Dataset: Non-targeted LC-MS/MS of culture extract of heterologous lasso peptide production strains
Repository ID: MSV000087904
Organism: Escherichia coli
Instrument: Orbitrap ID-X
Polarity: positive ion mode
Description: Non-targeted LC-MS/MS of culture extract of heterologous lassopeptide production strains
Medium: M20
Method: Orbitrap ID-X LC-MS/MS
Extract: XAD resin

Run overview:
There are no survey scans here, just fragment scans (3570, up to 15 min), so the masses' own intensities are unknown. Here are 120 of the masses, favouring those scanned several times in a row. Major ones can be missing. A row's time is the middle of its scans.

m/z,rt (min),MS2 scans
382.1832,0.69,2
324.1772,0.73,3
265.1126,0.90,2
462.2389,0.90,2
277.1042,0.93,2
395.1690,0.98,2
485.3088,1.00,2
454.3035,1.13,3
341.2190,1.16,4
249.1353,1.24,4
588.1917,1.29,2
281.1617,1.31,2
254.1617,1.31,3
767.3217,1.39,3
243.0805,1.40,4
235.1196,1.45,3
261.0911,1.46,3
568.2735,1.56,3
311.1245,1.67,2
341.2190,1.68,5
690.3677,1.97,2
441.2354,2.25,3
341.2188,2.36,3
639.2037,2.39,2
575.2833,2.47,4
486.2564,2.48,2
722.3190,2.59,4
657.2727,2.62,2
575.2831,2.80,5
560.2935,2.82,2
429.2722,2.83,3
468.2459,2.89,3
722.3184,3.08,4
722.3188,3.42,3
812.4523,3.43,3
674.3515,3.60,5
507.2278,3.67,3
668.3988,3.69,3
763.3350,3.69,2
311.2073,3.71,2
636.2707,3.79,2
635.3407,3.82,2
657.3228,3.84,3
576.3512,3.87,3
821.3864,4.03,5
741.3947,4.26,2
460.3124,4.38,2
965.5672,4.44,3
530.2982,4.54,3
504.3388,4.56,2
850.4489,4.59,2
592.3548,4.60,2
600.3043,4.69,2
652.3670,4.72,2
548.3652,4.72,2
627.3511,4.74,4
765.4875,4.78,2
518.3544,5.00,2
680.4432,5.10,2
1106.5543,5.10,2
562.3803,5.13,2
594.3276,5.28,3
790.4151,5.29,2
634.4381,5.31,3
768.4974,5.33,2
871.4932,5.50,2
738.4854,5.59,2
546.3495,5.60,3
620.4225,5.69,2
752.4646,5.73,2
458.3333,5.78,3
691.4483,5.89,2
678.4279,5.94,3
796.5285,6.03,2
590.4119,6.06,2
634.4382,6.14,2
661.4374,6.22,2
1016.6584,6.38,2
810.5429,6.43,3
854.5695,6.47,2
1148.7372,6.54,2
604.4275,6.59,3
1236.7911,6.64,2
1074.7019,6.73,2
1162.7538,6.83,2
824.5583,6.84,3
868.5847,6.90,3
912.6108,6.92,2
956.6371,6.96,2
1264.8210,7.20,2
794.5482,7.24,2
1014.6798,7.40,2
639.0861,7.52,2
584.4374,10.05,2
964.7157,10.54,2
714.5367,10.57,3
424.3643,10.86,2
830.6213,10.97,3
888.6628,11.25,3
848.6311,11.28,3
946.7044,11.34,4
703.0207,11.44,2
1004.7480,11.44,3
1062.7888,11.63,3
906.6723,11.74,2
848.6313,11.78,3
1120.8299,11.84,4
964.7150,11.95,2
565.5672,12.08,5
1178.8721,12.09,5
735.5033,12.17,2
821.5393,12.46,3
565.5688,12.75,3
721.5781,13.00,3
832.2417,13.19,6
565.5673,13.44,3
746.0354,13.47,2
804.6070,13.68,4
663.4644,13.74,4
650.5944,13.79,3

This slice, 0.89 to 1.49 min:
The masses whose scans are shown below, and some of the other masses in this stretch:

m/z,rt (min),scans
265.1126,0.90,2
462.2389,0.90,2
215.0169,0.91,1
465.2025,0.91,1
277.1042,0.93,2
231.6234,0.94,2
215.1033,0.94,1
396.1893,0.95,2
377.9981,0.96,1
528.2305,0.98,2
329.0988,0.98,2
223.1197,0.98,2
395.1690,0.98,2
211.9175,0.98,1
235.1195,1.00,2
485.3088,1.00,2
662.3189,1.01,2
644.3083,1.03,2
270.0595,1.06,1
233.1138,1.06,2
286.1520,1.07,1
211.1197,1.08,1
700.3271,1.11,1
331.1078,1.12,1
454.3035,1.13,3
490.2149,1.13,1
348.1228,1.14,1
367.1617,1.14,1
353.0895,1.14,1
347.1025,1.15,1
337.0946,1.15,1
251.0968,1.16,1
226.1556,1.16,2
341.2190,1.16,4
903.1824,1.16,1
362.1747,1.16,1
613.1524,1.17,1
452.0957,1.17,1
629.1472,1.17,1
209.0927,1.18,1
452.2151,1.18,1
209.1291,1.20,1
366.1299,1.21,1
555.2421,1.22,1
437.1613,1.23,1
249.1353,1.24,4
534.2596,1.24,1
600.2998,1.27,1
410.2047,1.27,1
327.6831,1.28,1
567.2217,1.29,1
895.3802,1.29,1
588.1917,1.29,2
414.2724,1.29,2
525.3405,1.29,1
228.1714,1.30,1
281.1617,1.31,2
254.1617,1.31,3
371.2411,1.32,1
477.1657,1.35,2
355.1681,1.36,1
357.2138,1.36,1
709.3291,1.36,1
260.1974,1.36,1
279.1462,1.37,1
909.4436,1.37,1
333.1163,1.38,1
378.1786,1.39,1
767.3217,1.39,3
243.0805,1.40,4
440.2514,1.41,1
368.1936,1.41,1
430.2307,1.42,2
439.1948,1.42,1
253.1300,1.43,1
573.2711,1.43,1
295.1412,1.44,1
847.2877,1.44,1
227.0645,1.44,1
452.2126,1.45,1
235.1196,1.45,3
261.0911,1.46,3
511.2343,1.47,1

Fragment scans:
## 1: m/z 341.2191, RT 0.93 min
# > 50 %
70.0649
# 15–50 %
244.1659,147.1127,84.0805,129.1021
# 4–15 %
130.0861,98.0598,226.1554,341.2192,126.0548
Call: [M+H]+, C16H28N4O4, NCCCCC(NC(=O)C1CCCN1C(=O)C1CCCN1)C(=O)O, prolylprolyllysine [level 2]. (Organic Polymers > Polypeptides).
Peaks:
- 341.2192 C16H29N4O4+ precursor
- 244.1659 C11H22N3O3+ (*N1CCCC1C(=O)NC(CCCCN)C(=O)O)
- 226.1554 C11H20N3O2+
- 147.1127 C6H15N2O2+ (*NC(CCCCN)C(=O)O)
- 130.0861 C6H12NO2+ (*C(CCCCN)C(=O)O)
- 129.1021 C6H13N2O+
- 126.0548 C6H8NO2+
- 98.0598 C5H8NO+ (*C(=O)C1CCCN1)
- 84.0805 C5H10N+
- 70.0649 C4H8N+ pyrrolinium (proline/pyrrolidine immonium)

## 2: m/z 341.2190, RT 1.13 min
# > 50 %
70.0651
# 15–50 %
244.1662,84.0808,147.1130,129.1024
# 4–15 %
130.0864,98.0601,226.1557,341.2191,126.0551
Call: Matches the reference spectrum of prolylprolyllysine. Formula C16H28N4O4, ion [M+H]+, structure NCCCCC(NC(=O)C1CCCN1C(=O)C1CCCN1)C(=O)O. Belongs to Organic Polymers / Polypeptides.
Peaks:
- 341.2191 C16H29N4O4+ precursor
- 244.1662 C11H22N3O3+ (*N1CCCC1C(=O)NC(CCCCN)C(=O)O)
- 226.1557 C11H20N3O2+
- 147.1130 C6H15N2O2+ (*NC(CCCCN)C(=O)O)
- 130.0864 C6H12NO2+ (*C(CCCCN)C(=O)O)
- 129.1024 C6H13N2O+
- 126.0551 C6H8NO2+
- 98.0601 C5H8NO+ (*C(=O)C1CCCN1)
- 84.0808 C5H10N+
- 70.0651 C4H8N+ pyrrolinium (proline/pyrrolidine immonium)

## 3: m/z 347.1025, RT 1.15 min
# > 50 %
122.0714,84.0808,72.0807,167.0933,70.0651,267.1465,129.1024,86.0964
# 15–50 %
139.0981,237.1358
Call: Low-mass fragments fit 139.0981 C6H11N4+, 129.1024 C6H13N2O+, 122.0714 C6H8N3+, 86.0964 C5H12N+, 84.0808 C5H10N+, 72.0807 C4H10N+, 70.0651 C4H8N+. Often a marker: 86.0964 (leucine or isoleucine immonium), 84.0808 (lysine or pipecolate immonium), 70.0651 (proline immonium); isomers are possible. Formula candidates: C12H19N4O6S+ 0.11.

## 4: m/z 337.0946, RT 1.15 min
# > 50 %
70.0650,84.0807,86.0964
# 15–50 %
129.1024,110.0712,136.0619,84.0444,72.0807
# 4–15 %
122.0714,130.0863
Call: Low-mass fragments fit 136.0619 C5H6N5+, 130.0863 C6H12NO2+, 129.1024 C6H13N2O+, 122.0714 C6H8N3+, 110.0712 C5H8N3+, 86.0964 C5H12N+, 84.0807 C5H10N+, 84.0444 C4H6NO+, 72.0807 C4H10N+, 70.0650 C4H8N+. Often a marker: 136.0619 (protonated adenine), 110.0712 (histidine immonium), 86.0964 (leucine or isoleucine immonium); isomers are possible.

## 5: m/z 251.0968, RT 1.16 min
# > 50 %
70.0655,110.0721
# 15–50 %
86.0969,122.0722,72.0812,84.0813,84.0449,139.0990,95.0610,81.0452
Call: Tentative composition C11H15N4OS+.
Peaks:
- 122.0722 C6H8N3+
- 110.0721 C5H8N3+
- 95.0610 C5H7N2+
- 86.0969 C5H12N+
- 84.0813 C5H10N+
- 84.0449 C4H6NO+
- 81.0452 C4H5N2+
- 72.0812 C4H10N+
- 70.0655 C4H8N+

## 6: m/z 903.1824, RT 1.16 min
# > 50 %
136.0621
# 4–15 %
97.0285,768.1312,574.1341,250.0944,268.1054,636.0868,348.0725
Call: C29H37N12O18P2+; most likely C29H36N12O18P2 as [M+H]+. No structure assigned. Likely class: Pyrimidine nucleotides.
Ranked candidates for C29H36N12O18P2 [M+H]+:
- Nc1ncnc2c1ncn2C1OC(COP(=O)(O)OC2C(COP(=O)(O)OC3C(CO)OC(n4cnc5c(N)ncnc54)C3O)OC(n3ccc(=O)[nH]c3=O)C2O)C(O)C1O 0.31
- Nc1ncnc2c1ncn2C1OC(COP(=O)(O)OC2C(COP(=O)(O)OC3C(CO)OC(n4ccc(=O)[nH]c4=O)C3O)OC(n3cnc4c(N)ncnc43)C2O)C(O)C1O 0.05
- other 0.64
Peaks:
- 768.1312 C25H28N11O14P2+
- 136.0621 C5H6N5+
- 97.0285 C5H5O2+

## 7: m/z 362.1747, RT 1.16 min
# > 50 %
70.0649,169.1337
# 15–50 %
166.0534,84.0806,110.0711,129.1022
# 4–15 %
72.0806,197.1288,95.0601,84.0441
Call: Low-mass fragments fit 169.1337 C9H17N2O+, 129.1022 C6H13N2O+, 110.0711 C5H8N3+, 95.0601 C5H7N2+, 84.0806 C5H10N+, 84.0441 C4H6NO+, 72.0806 C4H10N+, 70.0649 C4H8N+. Often a marker: 110.0711 (histidine immonium), 84.0806 (lysine or pipecolate immonium), 70.0649 (proline immonium); isomers are possible. Formula candidates: C15H28N3O5S+ 0.38.

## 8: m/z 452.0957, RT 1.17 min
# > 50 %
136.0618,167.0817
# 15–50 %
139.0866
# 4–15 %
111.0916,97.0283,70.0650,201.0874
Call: Low-mass fragments fit 167.0817 C8H11N2O2+, 139.0866 C7H11N2O+, 136.0618 C5H6N5+, 111.0916 C6H11N2+, 97.0283 C5H5O2+, 70.0650 C4H8N+. Often a marker: 136.0618 (protonated adenine); isomers are possible.

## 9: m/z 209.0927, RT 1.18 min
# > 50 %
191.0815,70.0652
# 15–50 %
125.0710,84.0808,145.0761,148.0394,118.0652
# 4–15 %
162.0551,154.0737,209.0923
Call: C10H13N2O3+; most likely C10H12N2O3 as [M+H]+. No structure assigned.
Peaks:
- 209.0923 C10H13N2O3+ precursor
- 191.0815 C10H11N2O2+ (loss of H2O)
- 162.0551 C9H8NO2+ (loss of CH5NO)
- 148.0394 C8H6NO2+ (loss of C2H7NO)
- 145.0761 C9H9N2+ (loss of CH2O2 + H2O)
- 125.0710 C6H9N2O+ (loss of C4H4O2)
- 118.0652 C8H8N+ (loss of C2H5NO3)
- 84.0808 C5H10N+
- 70.0652 C4H8N+

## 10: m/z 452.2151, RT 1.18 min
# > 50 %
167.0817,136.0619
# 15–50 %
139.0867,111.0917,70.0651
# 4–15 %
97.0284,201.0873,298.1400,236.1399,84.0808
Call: Low-mass fragments fit 167.0817 C8H11N2O2+, 139.0867 C7H11N2O+, 136.0619 C5H6N5+, 111.0917 C6H11N2+, 97.0284 C5H5O2+, 84.0808 C5H10N+, 70.0651 C4H8N+. Often a marker: 136.0619 (protonated adenine), 70.0651 (proline immonium); isomers are possible. Formula candidates: C20H30N5O7+ 0.38.

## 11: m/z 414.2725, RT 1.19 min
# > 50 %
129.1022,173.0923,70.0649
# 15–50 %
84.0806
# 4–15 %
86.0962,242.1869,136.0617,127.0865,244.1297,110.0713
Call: C19H36N5O5+; most likely C19H35N5O5 as [M+H]+. No structure assigned. Likely class: Polypeptides.
Peaks:
- 244.1297 C10H18N3O4+
- 242.1869 C12H24N3O2+
- 173.0923 C7H13N2O3+
- 136.0617 C5H6N5+
- 129.1022 C6H13N2O+
- 127.0865 C6H11N2O+
- 110.0713 C5H8N3+
- 86.0962 C5H12N+
- 84.0806 C5H10N+
- 70.0649 C4H8N+

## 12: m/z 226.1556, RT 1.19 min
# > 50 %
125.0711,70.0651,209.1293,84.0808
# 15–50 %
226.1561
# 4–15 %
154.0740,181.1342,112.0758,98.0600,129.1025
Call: Composition C11H20N3O2+; not identified further. Likely class: Carboxylic acids and derivatives.
Peaks:
- 226.1561 C11H20N3O2+ precursor
- 209.1293 C11H17N2O2+ (loss of NH3)
- 181.1342 C10H17N2O+ (loss of CH3NO)
- 154.0740 C7H10N2O2+•
- 129.1025 C6H13N2O+ (loss of C5H7NO)
- 125.0711 C6H9N2O+
- 112.0758 C6H10NO+
- 98.0600 C5H8NO+
- 84.0808 C5H10N+
- 70.0651 C4H8N+

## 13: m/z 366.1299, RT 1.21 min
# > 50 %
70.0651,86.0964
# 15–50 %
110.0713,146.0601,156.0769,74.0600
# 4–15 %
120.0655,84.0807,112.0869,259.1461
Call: Formula candidates: C16H20N3O7+ 0.70. Top candidate: [M+H]+ of C16H19N3O7. If C16H20N3O7+: fragments: 156.0769 C6H10N3O2+, 146.0601 C9H8NO+, 120.0655 C4H10NO3+, 112.0869 C5H10N3+, 110.0713 C5H8N3+, 86.0964 C5H12N+, 84.0807 C5H10N+, 74.0600 C3H8NO+, 70.0651 C4H8N+.

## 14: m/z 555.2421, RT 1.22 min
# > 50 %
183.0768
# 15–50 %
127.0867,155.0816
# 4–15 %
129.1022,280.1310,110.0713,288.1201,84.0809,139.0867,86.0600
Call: Tentative composition C23H35N6O10+. This ion alone may not settle the call.
Peaks:
- 183.0768 C8H11N2O3+
- 155.0816 C7H11N2O2+
- 139.0867 C7H11N2O+
- 129.1022 C6H13N2O+
- 127.0867 C6H11N2O+
- 110.0713 C5H8N3+
- 86.0600 C4H8NO+
- 84.0809 C5H10N+

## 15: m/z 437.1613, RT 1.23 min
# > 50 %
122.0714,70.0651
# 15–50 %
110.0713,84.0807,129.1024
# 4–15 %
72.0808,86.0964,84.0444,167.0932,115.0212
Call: Formula candidates: C26H21N4O3+ 0.66; C18H25N6O5S+ 0.18. Top candidate: [M+H]+ of C26H20N4O3. If C26H21N4O3+: peaks explained: 167.0932 C7H11N4O+, 122.0714 C6H8N3+, 110.0713 C5H8N3+, 84.0807 C5H10N+, 84.0444 C4H6NO+, 72.0808 C4H10N+, 70.0651 C4H8N+.

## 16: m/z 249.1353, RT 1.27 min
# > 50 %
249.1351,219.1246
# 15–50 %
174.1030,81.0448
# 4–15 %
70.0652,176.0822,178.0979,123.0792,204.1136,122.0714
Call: Tentative composition C12H17N4O2+.
Peaks:
- 249.1351 C12H17N4O2+ precursor
- 219.1246 C11H15N4O+ (loss of CH2O)
- 204.1136 C11H14N3O+ (loss of CH3NO)
- 178.0979 C9H12N3O+ (loss of C3H5NO)
- 176.0822 C9H10N3O+ (loss of C3H7NO)
- 174.1030 C10H12N3+ (loss of C2H5NO2)
- 123.0792 C6H9N3+•
- 122.0714 C6H8N3+
- 81.0448 C4H5N2+
- 70.0652 C4H8N+

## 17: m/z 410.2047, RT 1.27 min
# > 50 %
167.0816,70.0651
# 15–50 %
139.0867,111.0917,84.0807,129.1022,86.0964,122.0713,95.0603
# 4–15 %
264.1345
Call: Tentative composition C18H28N5O6+. This ion alone may not settle the call.
Peaks:
- 264.1345 C13H18N3O3+
- 167.0816 C8H11N2O2+
- 139.0867 C7H11N2O+
- 129.1022 C6H13N2O+
- 122.0713 C6H8N3+
- 111.0917 C6H11N2+
- 95.0603 C5H7N2+
- 86.0964 C5H12N+
- 84.0807 C5H10N+
- 70.0651 C4H8N+

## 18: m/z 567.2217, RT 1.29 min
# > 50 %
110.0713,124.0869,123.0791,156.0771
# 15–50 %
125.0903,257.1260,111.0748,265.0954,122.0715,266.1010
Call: Low-mass fragments fit 156.0771 C6H10N3O2+, 124.0869 C6H10N3+, 122.0715 C6H8N3+, 110.0713 C5H8N3+. Often a marker: 110.0713 (histidine immonium); isomers are possible.

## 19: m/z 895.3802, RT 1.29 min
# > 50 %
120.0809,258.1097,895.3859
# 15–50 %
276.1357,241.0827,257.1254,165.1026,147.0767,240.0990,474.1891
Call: Low-mass fragments fit 165.1026 C9H13N2O+, 147.0767 C5H11N2O3+, 120.0809 C8H10N+. Often a marker: 120.0809 (phenylalanine immonium); isomers are possible.

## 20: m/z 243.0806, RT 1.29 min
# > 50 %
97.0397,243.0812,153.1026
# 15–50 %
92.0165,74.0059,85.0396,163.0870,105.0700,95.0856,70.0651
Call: Composition C10H15N2O3S+; not identified further. This ion alone may not settle the call.
Peaks:
- 243.0812 C10H15N2O3S+ precursor
- 163.0870 C9H11N2O+ (loss of CH4O2S)
- 153.1026 C8H13N2O+ (loss of C2H2O2S)
- 105.0700 C8H9+
- 97.0397 C4H5N2O+
- 95.0856 C7H11+
- 92.0165 C2H6NOS+
- 85.0396 C3H5N2O+
- 74.0059 C2H4NS+
- 70.0651 C4H8N+

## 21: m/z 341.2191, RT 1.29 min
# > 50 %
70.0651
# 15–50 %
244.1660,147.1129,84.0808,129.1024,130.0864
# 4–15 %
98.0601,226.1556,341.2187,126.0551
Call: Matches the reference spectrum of prolylprolyllysine. Formula C16H28N4O4, ion [M+H]+, structure NCCCCC(NC(=O)C1CCCN1C(=O)C1CCCN1)C(=O)O. (Polypeptides).
Peaks:
- 341.2187 C16H29N4O4+ precursor
- 244.1660 C11H22N3O3+ (*N1CCCC1C(=O)NC(CCCCN)C(=O)O)
- 226.1556 C11H20N3O2+
- 147.1129 C6H15N2O2+ (*NC(CCCCN)C(=O)O)
- 130.0864 C6H12NO2+ (*C(CCCCN)C(=O)O)
- 129.1024 C6H13N2O+
- 126.0551 C6H8NO2+
- 98.0601 C5H8NO+ (*C(=O)C1CCCN1)
- 84.0808 C5H10N+
- 70.0651 C4H8N+ pyrrolinium (proline/pyrrolidine immonium)

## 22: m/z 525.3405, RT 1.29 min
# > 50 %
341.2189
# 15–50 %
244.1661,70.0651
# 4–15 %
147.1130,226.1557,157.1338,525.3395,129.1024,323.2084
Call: C25H45N6O6+; most likely C25H44N6O6 as [M+H]+. No structure assigned. Likely class: Polypeptides.
Ranked candidates for C25H44N6O6 [M+H]+:
- CCC(C)C(NC(=O)C(C)N)C(=O)N1CCCC1C(=O)N1CCCC1C(=O)NC(CCCCN)C(=O)O (in silico) 0.15
- CC(C)CC(NC(=O)C(C)N)C(=O)N1CCCC1C(=O)N1CCCC1C(=O)NC(CCCCN)C(=O)O (in silico) 0.09
- other 0.76
Peaks:
- 525.3395 C25H45N6O6+ precursor
- 341.2189 C16H29N4O4+
- 323.2084 C16H27N4O3+
- 244.1661 C11H22N3O3+
- 226.1557 C11H20N3O2+
- 157.1338 C8H17N2O+
- 147.1130 C6H15N2O2+
- 129.1024 C6H13N2O+
- 70.0651 C4H8N+

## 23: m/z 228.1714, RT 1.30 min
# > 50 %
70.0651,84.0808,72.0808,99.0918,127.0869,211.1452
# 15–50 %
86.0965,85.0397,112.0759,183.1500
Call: Composition C11H22N3O2+; not identified further.
Ranked candidates for C11H21N3O2 [M+H]+:
- CC(C)CC1NC(=O)C(CCCN)NC1=O (in silico) 0.07
- 3-(4-aminobutyl)-6-propan-2-ylpiperazine-2,5-dione, CC(C)C1NC(=O)C(CCCCN)NC1=O (in silico) 0.04
- other 0.89
Peaks:
- 183.1500 C10H19N2O+ (loss of CH3NO)
- 127.0869 C6H11N2O+
- 112.0759 C6H10NO+
- 99.0918 C5H11N2+
- 86.0965 C5H12N+
- 85.0397 C3H5N2O+
- 84.0808 C5H10N+
- 72.0808 C4H10N+
- 70.0651 C4H8N+

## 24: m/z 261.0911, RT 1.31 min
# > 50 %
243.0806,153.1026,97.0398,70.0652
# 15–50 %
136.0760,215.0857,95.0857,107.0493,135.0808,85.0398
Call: [M+H]+ of C10H16N2O4S; a weak lead is Biotin sulfoxide, O=C(O)CCCCC1C2NC(=O)NC2C[S+]1[O-] or something close to it. Likely class: Biotin and derivatives.
Ranked candidates for C10H16N2O4S [M+H]+:
- Biotin sulfoxide, O=C(O)CCCCC1C2NC(=O)NC2C[S+]1[O-] 0.42
- O=C(O)CCCCC1SC(O)C2NC(=O)NC12 0.04
- O=C(O)CCCCC1SCC2NC(=O)NC21O 0.04
- other 0.50
Peaks:
- 243.0806 C10H15N2O3S+ (loss of H2O)
- 215.0857 C9H15N2O2S+ (loss of CH2O2)
- 153.1026 C8H13N2O+
- 136.0760 C8H10NO+
- 135.0808 C9H11O+
- 107.0493 C7H7O+
- 97.0398 C4H5N2O+
- 95.0857 C7H11+
- 85.0398 C3H5N2O+
- 70.0652 C4H8N+

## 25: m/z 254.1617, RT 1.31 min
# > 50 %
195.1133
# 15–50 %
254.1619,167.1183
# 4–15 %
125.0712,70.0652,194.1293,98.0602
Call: Composition C11H20N5O2+; not identified further. Likely class: Carboxylic acids and derivatives.
Peaks:
- 254.1619 C11H20N5O2+ precursor
- 195.1133 C10H15N2O2+ (loss of CH5N3)
- 194.1293 C10H16N3O+ (loss of CH4N2O)
- 167.1183 C9H15N2O+ (loss of C2H5N3O)
- 125.0712 C6H9N2O+
- 98.0602 C5H8NO+
- 70.0652 C4H8N+

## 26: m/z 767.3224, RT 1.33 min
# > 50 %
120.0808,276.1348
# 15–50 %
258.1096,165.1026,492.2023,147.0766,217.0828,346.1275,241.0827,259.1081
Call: C32H47N8O14+; most likely C32H46N8O14 as [M+H]+. No structure assigned. Likely class: Polypeptides.
Ranked candidates for C32H46N8O14 [M+H]+:
- NC(=O)CCC(NC(=O)C(CCC(=O)O)NC(=O)C(CCC(=O)O)NC(=O)C(CO)NC(=O)C(CCC(N)=O)NC(=O)C(N)Cc1ccccc1)C(=O)O 0.48
- other 0.52
Peaks:
- 276.1348 C14H18N3O3+
- 259.1081 C14H15N2O3+
- 165.1026 C9H13N2O+
- 147.0766 C5H11N2O3+
- 120.0808 C8H10N+

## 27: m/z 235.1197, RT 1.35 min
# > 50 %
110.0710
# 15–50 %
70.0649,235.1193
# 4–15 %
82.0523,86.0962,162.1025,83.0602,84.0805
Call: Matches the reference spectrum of Cyclo(his-pro). Formula C11H14N4O2, ion [M+H]+, structure O=C1NC(Cc2cnc[nH]2)C(=O)N2CCCC12. Compound class: Organic acids and derivatives / Carboxylic acids and derivatives.
Peaks:
- 235.1193 C11H15N4O2+ precursor
- 162.1025 C9H12N3+ (loss of C2H3NO2)
- 110.0710 C5H8N3+
- 83.0602 C4H7N2+
- 70.0649 C4H8N+

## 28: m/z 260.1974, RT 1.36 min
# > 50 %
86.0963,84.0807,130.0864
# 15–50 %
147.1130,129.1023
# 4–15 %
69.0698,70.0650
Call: Composition C12H26N3O3+; not identified further. Likely class: Carboxylic acids and derivatives.
Peaks:
- 147.1130 C6H15N2O2+
- 130.0864 C6H12NO2+
- 129.1023 C6H13N2O+
- 86.0963 C5H12N+
- 84.0807 C5H10N+
- 70.0650 C4H8N+
- 69.0698 C5H9+

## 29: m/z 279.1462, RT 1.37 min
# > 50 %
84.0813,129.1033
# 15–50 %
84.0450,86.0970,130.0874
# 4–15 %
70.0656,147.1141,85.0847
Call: Low-mass fragments fit 86.0970 C5H12N+, 84.0813 C5H10N+, 84.0450 C4H6NO+, 70.0656 C4H8N+. Often a marker: 86.0970 (leucine or isoleucine immonium), 84.0813 (lysine or pipecolate immonium), 84.0450 (glutamate or glutamine fragment); isomers are possible.

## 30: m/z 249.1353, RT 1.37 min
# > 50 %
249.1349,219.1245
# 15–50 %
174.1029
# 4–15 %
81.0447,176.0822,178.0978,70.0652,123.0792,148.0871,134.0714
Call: Tentative composition C12H17N4O2+.
Peaks:
- 249.1349 C12H17N4O2+ precursor
- 219.1245 C11H15N4O+ (loss of CH2O)
- 178.0978 C9H12N3O+ (loss of C3H5NO)
- 176.0822 C9H10N3O+ (loss of C3H7NO)
- 174.1029 C10H12N3+ (loss of C2H5NO2)
- 148.0871 C8H10N3+
- 134.0714 C7H8N3+
- 123.0792 C6H9N3+•
- 81.0447 C4H5N2+
- 70.0652 C4H8N+

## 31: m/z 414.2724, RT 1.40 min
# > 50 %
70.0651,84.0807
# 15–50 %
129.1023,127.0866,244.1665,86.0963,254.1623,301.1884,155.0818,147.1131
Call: C19H36N5O5+; most likely C19H35N5O5 as [M+H]+. No structure assigned. Likely class: Polypeptides.
Ranked candidates for C19H35N5O5 [M+H]+:
- CC(C)CC(N)C(=O)NCC(=O)N1CCCC1C(=O)NC(CCCCN)C(=O)O (in silico) 0.13
- CCC(C)C(N)C(=O)NCC(=O)N1CCCC1C(=O)NC(CCCCN)C(=O)O (in silico) 0.06
- other 0.81
Peaks:
- 244.1665 C11H22N3O3+
- 155.0818 C7H11N2O2+
- 147.1131 C6H15N2O2+
- 129.1023 C6H13N2O+
- 127.0866 C6H11N2O+
- 86.0963 C5H12N+
- 84.0807 C5H10N+
- 70.0651 C4H8N+

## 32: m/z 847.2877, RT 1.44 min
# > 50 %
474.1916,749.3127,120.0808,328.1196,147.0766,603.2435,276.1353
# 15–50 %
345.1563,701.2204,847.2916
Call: C32H48N8O17P+; most likely C32H47N8O17P as [M+H]+. No structure assigned.
Ranked candidates for C32H47N8O17P [M+H]+:
- NC(=O)CCC(NC(=O)C(CCC(=O)O)NC(=O)C(CCC(=O)O)NC(=O)C(COP(=O)(O)O)NC(=O)C(CCC(N)=O)NC(=O)C(N)Cc1ccccc1)C(=O)O (in silico) 0.14
- other 0.86
Peaks:
- 847.2916 C32H48N8O17P+ precursor
- 749.3127 C32H45N8O13+ (loss of H3PO4)
- 328.1196 C19H14N5O+
- 147.0766 C5H11N2O3+
- 120.0808 C8H10N+

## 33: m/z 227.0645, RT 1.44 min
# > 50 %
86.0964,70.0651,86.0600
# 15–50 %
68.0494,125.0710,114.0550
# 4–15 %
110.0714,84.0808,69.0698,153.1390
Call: Low-mass fragments fit 125.0710 C6H9N2O+, 114.0550 C5H8NO2+, 86.0600 C4H8NO+, 84.0808 C5H10N+, 70.0651 C4H8N+, 69.0698 C5H9+, 68.0494 C4H6N+. Often a marker: 70.0651 (proline immonium); isomers are possible. Formula candidates: C7H12N2NaO5+ 0.19.

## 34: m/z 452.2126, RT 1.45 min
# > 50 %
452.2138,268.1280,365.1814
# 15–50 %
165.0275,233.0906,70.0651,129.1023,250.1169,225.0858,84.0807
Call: C18H31N5NaO7+; most likely C18H31N5O7 as [M+Na]+. No structure assigned. Likely class: Polypeptides.
Peaks:
- 452.2138 C18H31N5NaO7+ precursor
- 365.1814 C17H25N4O5+
- 250.1169 C10H17N3NaO3+
- 225.0858 C8H11N5O3+•
- 165.0275 C5H6N2NaO3+
- 129.1023 C6H13N2O+
- 84.0807 C5H10N+
- 70.0651 C4H8N+

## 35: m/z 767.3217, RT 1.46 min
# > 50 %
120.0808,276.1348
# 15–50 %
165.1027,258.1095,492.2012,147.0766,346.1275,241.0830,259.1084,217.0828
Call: C32H47N8O14+; most likely C32H46N8O14 as [M+H]+. No structure assigned. Likely class: Polypeptides.
Ranked candidates for C32H46N8O14 [M+H]+:
- NC(=O)CCC(NC(=O)C(CCC(=O)O)NC(=O)C(CCC(=O)O)NC(=O)C(CO)NC(=O)C(CCC(N)=O)NC(=O)C(N)Cc1ccccc1)C(=O)O 0.48
- other 0.52
Peaks:
- 276.1348 C14H18N3O3+
- 259.1084 C14H15N2O3+
- 165.1027 C9H13N2O+
- 147.0766 C5H11N2O3+
- 120.0808 C8H10N+

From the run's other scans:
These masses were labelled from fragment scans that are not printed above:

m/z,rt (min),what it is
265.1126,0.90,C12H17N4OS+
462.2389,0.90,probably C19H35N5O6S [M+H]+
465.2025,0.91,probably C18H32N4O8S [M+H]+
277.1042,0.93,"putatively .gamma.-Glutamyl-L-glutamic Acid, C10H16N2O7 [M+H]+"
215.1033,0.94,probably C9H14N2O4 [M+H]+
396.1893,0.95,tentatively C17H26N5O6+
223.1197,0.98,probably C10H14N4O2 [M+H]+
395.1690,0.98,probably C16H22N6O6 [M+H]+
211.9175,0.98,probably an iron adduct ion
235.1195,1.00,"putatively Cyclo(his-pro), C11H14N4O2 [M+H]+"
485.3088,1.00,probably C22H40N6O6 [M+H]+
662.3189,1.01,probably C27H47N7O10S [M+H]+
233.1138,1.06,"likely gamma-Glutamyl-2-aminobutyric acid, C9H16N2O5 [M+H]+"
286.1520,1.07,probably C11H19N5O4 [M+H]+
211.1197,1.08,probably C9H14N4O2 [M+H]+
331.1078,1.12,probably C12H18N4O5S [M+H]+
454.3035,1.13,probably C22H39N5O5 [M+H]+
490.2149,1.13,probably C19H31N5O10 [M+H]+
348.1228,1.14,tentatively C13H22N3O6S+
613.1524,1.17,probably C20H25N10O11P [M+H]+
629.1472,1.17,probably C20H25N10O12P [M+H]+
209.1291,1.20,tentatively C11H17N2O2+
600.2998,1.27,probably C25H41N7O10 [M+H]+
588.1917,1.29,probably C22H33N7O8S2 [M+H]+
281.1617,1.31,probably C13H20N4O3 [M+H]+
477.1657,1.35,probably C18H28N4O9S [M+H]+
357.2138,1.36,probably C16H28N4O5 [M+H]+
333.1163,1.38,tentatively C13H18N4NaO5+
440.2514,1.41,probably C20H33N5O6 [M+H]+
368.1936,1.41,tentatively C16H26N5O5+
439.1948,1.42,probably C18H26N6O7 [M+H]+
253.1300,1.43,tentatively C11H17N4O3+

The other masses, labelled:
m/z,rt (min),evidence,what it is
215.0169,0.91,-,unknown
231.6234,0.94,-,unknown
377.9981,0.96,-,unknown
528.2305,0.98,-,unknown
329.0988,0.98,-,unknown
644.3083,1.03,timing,probably [M+H-H2O]+ of the molecule that gives 662.3189 (C27H47N7O10S)
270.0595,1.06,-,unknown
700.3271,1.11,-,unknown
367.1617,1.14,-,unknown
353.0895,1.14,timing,probably [M+Na]+ of the molecule that gives 331.1078 (C12H18N4O5S)
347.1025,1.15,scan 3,unknown
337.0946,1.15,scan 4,unknown
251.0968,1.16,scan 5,tentatively C11H15N4OS+
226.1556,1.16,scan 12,C11H20N3O2+
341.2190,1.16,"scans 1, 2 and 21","putatively prolylprolyllysine, C16H28N4O4 [M+H]+"
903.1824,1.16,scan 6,probably C29H36N12O18P2 [M+H]+
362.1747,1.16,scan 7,unknown
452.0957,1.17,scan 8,unknown
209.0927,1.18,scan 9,probably C10H12N2O3 [M+H]+
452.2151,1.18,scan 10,unknown
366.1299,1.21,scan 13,unknown
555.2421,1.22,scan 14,tentatively C23H35N6O10+
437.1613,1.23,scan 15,unknown
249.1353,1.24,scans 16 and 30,tentatively C12H17N4O2+
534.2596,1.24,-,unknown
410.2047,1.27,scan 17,tentatively C18H28N5O6+
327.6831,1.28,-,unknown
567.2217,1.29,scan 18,unknown
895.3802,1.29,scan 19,unknown
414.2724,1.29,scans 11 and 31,probably C19H35N5O5 [M+H]+
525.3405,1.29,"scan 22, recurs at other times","probably C25H44N6O6 [M+H]+ (perhaps background, or a peak's tail)"
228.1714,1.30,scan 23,C11H22N3O2+
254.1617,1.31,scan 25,C11H20N5O2+
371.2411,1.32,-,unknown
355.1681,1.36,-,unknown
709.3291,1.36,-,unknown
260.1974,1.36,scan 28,C12H26N3O3+
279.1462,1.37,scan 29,unknown
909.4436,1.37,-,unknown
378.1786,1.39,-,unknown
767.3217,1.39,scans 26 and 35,probably C32H46N8O14 [M+H]+
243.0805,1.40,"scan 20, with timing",probably [M+H-H2O]+ of the molecule that gives 261.0911 (tentatively Biotin sulfoxide or an isomer)
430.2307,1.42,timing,probably [M+H]+ of the molecule that gives 452.2126 (C18H31N5O7)
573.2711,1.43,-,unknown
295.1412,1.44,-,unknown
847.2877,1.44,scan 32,probably C32H47N8O17P [M+H]+
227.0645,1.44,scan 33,unknown
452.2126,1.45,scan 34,probably C18H31N5O7 [M+Na]+
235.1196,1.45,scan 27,"putatively Cyclo(his-pro), C11H14N4O2 [M+H]+"
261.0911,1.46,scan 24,"tentatively Biotin sulfoxide or an isomer, C10H16N2O4S [M+H]+"
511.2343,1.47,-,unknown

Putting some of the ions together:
- At 1.01 min, 2 masses probably come from one molecule, C27H47N7O10S: 662.3189 [M+H]+ and 644.3083 [M+H-H2O]+.
- At 1.12 min, 2 masses probably come from one molecule, C12H18N4O5S: 331.1078 [M+H]+ and 353.0895 [M+Na]+.
- At 1.45 min, 2 masses probably come from one molecule, C18H31N5O7: 452.2126 [M+Na]+ and 430.2307 [M+H]+.
- At 1.46 min, 2 masses probably come from one molecule, tentatively Biotin sulfoxide or an isomer (C10H16N2O4S): 261.0911 [M+H]+ and 243.0805 [M+H-H2O]+.